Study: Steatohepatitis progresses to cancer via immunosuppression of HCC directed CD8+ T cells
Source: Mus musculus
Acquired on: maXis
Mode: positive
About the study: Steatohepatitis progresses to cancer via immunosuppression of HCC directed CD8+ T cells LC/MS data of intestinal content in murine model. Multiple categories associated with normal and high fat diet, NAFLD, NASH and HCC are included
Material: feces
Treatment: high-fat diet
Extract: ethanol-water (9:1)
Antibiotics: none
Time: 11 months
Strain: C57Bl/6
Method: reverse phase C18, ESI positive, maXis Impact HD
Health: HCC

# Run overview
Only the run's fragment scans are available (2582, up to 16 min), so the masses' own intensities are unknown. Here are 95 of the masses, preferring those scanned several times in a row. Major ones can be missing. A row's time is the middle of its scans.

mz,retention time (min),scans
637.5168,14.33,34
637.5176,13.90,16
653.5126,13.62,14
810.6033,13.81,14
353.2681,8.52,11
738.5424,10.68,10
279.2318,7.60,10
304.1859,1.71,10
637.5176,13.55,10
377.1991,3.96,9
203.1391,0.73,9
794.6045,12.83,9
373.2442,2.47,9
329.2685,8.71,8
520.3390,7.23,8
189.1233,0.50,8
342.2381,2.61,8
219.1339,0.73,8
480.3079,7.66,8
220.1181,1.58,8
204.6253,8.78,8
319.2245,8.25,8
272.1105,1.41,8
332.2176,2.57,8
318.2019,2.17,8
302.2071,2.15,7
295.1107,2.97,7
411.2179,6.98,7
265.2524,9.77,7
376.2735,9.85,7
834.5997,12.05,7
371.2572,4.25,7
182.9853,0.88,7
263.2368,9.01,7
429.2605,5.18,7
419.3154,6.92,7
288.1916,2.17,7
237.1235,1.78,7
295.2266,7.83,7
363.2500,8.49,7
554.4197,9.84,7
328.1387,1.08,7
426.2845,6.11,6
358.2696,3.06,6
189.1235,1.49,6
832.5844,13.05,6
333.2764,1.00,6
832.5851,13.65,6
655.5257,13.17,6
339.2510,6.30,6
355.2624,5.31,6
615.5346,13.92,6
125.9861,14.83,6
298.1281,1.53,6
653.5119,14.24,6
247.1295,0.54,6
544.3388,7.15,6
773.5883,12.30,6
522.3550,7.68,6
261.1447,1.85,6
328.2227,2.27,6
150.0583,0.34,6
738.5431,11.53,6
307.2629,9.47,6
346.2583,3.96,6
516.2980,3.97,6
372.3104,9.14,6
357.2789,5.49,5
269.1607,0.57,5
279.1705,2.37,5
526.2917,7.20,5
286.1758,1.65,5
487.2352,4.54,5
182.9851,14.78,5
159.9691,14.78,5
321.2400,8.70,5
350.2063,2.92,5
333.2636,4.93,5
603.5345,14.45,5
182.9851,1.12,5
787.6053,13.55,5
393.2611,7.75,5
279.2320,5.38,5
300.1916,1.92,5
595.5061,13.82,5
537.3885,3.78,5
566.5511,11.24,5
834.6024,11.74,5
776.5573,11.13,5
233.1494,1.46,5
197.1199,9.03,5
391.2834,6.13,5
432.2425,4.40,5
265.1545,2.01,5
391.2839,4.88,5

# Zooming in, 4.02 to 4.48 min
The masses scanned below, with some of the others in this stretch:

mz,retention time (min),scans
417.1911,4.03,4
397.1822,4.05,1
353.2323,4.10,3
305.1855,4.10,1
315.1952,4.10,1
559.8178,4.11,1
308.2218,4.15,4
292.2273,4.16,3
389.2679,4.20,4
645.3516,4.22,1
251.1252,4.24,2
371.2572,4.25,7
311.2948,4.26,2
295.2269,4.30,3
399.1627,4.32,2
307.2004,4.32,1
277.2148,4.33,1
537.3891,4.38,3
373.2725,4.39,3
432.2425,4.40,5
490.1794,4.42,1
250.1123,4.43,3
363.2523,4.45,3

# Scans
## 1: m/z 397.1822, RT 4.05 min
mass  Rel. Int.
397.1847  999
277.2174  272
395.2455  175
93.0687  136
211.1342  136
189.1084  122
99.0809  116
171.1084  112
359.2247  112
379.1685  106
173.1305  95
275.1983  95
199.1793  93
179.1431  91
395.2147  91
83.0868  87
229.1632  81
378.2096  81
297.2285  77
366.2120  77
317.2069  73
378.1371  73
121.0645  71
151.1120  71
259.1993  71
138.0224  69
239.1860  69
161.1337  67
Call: Best ion formula, uncertain: C18H30NaO8+. Another ion of the same compound would help confirm this.

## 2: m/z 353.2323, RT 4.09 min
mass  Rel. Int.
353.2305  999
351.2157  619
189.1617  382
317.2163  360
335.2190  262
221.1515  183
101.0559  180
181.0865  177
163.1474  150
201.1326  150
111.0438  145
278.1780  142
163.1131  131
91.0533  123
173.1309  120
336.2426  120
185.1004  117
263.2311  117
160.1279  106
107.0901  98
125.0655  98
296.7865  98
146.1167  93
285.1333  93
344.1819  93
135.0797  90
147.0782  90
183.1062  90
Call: Best ion formula, uncertain: C20H33O5+.

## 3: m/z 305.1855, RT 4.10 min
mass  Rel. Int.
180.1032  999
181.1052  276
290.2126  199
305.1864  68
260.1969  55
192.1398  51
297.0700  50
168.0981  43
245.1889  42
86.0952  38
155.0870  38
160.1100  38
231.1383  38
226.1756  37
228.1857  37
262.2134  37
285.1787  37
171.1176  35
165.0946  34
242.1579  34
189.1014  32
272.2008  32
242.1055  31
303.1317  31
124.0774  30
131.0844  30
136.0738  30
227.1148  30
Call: Ion C17H25N2O3+, likely [M+H]+ of C17H24N2O3; structure open.

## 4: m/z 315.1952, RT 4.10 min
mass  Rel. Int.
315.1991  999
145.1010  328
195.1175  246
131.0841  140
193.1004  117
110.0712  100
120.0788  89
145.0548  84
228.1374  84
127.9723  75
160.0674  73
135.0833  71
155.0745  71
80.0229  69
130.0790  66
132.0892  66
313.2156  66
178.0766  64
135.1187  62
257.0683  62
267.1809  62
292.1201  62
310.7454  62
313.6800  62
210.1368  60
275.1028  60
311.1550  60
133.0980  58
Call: Low-mass fragments fit 145.1010 C11H13+, 110.0712 C5H8N3+. Possible markers: 110.0712 (histidine immonium).

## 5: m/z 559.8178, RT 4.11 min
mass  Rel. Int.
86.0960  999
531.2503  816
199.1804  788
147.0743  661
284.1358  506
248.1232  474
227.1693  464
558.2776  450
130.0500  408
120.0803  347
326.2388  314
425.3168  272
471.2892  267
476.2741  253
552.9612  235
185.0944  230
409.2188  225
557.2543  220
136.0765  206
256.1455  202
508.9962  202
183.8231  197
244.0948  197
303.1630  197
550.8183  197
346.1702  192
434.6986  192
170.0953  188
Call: Low-mass fragments fit 130.0500 C5H8NO3+, 120.0803 C8H10N+, 86.0960 C5H12N+. Possible markers: 120.0803 (phenylalanine immonium), 86.0960 (leucine or isoleucine immonium).

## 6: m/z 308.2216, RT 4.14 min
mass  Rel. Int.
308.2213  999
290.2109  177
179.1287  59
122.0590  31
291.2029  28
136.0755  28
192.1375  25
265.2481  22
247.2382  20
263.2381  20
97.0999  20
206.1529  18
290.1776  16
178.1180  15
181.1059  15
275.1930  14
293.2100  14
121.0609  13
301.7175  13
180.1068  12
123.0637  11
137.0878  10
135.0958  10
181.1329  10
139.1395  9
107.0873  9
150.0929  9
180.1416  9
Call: Ion formula C18H30NO3+; adduct and structure open.
Assigned peaks:
  308.2213 = C18H30NO3+ precursor
  290.2109 = C18H28NO2+ (H2O lost)
  206.1529 = C13H20NO+
  192.1375 = C12H18NO+
  136.0755 = C8H10NO+
  122.0590 = C7H8NO+

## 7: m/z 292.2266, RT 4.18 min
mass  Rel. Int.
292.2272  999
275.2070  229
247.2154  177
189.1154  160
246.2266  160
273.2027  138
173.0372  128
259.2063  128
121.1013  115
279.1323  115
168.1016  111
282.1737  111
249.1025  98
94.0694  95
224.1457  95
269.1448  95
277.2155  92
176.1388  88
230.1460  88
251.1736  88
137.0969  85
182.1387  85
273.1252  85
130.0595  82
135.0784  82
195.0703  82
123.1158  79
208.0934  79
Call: Ion formula C18H30NO2+; adduct and structure open.

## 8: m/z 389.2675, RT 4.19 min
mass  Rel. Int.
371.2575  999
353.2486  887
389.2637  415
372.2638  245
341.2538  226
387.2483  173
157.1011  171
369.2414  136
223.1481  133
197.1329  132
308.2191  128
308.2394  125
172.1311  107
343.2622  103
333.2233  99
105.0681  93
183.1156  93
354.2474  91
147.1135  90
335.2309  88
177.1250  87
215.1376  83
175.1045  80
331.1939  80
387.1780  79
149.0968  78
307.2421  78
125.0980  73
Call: Ion formula C24H37O4+; adduct and structure open.
Assigned peaks:
  389.2637 = C24H37O4+ precursor
  371.2575 = C24H35O3+ (H2O lost)
  353.2486 = C24H33O2+ (2 H2O lost)
  343.2622 = C23H35O2+ (CH2O2 lost)
  307.2421 = C23H31+
  197.1329 = C15H17+
  157.1011 = C12H13+
  149.0968 = C10H13O+
Candidates for C24H36O4 [M+H]+, with the chance of each:
  3,12-Diketocholanic acid, CC(CCC(=O)O)C1CCC2C3CCC4CC(=O)CCC4(C)C3CC(=O)C12C, p=0.16
  3beta-Hydroxy-11-oxo-5beta-chol-8-en-24-oic Acid, CC(CCC(=O)O)C1CCC2C3=C(C(=O)CC21C)C1(C)CCC(O)CC1CC3, p=0.05
  7alpha-hydroxy-3-oxochol-4-en-24-oate, CC(CCC(=O)O)C1CCC2C3C(O)CC4=CC(=O)CCC4(C)C3CCC12C, p=0.03
  not listed, p=0.76

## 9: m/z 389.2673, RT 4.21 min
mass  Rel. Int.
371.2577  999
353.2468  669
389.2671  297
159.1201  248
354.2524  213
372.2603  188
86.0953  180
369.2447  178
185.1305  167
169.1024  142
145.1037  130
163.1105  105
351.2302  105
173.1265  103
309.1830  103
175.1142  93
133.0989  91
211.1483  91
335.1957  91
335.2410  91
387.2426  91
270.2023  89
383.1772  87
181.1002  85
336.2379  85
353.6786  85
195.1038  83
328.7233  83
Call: Mass differences fit H2O to 371.2577, 2 H2O to 353.2468.

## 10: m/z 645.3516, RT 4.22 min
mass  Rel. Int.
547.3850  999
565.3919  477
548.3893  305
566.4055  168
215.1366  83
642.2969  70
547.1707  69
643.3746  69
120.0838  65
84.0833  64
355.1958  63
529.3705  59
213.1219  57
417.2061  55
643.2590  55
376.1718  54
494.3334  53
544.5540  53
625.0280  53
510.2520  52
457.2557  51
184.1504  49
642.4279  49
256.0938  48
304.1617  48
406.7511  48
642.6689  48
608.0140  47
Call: Ion C30H53N4O9S+, likely [M+H]+ of C30H52N4O9S; structure open.
Assigned peaks:
  547.3850 = C30H51N4O5+ (H2O4S lost)
  510.2520 = C26H40NO7S+
  494.3334 = C24H48NO9+
  417.2061 = C19H33N2O6S+
  376.1718 = C15H26N3O8+
  355.1958 = C15H31O9+
  120.0838 = C5H14NS+

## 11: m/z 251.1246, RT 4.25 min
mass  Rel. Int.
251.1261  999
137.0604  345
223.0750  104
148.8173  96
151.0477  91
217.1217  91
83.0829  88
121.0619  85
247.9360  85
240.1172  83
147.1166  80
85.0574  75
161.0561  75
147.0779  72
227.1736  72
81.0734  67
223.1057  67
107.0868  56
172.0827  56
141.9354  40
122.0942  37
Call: Best ion formula, uncertain: C12H20NaO4+. Another ion of the same compound would help confirm this.

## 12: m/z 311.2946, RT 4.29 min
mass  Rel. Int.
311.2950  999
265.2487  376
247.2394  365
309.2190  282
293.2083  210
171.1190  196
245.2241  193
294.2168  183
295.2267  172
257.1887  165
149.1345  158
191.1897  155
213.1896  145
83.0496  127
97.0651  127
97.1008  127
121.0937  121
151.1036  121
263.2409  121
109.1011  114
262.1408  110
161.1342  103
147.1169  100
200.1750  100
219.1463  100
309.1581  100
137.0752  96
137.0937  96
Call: Best ion formula, uncertain: C20H39O2+. Much of the strong signal is not assigned to this ion.

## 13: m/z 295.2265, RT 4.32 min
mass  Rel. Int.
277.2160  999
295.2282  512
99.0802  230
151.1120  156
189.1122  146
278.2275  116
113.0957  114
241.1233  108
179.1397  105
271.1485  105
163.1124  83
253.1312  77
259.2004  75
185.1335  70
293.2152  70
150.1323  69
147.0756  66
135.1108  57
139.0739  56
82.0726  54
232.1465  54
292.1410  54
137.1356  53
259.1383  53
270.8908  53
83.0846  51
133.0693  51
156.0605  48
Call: Ion C18H31O3+, likely [M+H]+ of C18H30O3; structure open.
Assigned peaks:
  295.2282 = C18H31O3+ precursor
  277.2160 = C18H29O2+ (H2O lost)
  163.1124 = C11H15O+
  151.1120 = C10H15O+
  113.0957 = C7H13O+
  99.0802 = C6H11O+
  83.0846 = C6H11+

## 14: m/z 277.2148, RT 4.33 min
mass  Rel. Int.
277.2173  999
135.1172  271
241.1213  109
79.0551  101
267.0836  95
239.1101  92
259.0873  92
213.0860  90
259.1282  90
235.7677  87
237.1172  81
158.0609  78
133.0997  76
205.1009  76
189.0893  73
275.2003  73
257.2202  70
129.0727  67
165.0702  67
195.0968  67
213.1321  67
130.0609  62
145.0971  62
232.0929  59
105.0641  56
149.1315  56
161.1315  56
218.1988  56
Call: Ion formula C18H29O2+; adduct and structure open. This scan alone may not settle the call.

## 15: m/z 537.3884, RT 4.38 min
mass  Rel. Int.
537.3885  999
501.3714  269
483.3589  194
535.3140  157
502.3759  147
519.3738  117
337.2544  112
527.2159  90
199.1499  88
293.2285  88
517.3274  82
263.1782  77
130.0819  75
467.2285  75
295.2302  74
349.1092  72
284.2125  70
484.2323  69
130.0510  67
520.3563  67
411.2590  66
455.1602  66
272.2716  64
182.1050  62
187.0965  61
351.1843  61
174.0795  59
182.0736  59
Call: Best ion formula, uncertain: C30H53N2O6+.

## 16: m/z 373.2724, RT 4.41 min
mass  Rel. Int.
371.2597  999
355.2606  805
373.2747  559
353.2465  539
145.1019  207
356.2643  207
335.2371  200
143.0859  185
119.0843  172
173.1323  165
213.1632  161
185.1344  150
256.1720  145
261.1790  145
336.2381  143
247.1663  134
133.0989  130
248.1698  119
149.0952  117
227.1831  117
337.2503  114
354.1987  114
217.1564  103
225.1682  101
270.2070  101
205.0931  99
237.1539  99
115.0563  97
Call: Best ion formula, uncertain: C24H37O3+.

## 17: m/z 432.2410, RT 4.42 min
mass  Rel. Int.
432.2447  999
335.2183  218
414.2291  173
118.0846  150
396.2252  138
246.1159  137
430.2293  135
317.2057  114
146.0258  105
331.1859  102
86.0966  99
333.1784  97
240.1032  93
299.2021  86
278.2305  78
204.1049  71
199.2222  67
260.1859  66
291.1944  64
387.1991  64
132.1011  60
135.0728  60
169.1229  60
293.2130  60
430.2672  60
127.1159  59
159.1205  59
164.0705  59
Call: Low-mass fragments fit 86.0966 C5H12N+. Possible markers: 86.0966 (leucine or isoleucine immonium).

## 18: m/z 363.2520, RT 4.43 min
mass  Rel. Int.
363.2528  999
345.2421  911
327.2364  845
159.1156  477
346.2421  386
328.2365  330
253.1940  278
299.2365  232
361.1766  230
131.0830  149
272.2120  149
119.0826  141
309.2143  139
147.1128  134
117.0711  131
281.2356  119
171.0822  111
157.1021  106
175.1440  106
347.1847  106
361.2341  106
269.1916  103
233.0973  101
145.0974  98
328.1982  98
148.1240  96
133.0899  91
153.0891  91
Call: Ion formula C22H35O4+; adduct and structure open. This scan alone may not settle the call.

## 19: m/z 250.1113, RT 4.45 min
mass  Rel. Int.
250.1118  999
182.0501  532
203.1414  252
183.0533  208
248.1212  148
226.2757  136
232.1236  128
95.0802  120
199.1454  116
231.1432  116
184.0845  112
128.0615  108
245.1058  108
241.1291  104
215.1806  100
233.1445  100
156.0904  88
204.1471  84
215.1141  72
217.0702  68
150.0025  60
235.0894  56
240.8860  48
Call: Best ion formula, uncertain: C11H16N5S+. This scan alone may not settle the call.

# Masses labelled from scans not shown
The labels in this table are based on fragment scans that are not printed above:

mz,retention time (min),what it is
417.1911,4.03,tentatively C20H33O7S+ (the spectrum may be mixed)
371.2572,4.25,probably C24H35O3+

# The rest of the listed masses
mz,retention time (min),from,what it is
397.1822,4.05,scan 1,tentatively C18H30NaO8+
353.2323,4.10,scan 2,tentatively C20H33O5+
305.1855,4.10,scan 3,probably C17H24N2O3 [M+H]+
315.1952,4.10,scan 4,unknown
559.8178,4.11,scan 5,unknown
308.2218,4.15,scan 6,C18H30NO3+
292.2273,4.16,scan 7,probably C18H30NO2+
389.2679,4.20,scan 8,C24H37O4+
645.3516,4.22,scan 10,probably C30H52N4O9S [M+H]+
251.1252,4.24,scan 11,tentatively C12H20NaO4+
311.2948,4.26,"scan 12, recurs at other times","tentatively C20H39O2+ (the spectrum may be mixed) (perhaps background, or a peak's tail)"
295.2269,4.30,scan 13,probably C18H30O3 [M+H]+
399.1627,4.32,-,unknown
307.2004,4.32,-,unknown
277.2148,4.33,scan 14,probably C18H29O2+
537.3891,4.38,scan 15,tentatively C30H53N2O6+
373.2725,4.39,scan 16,tentatively C24H37O3+
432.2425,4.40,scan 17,unknown
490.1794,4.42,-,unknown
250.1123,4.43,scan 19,tentatively C11H16N5S+
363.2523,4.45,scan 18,probably C22H35O4+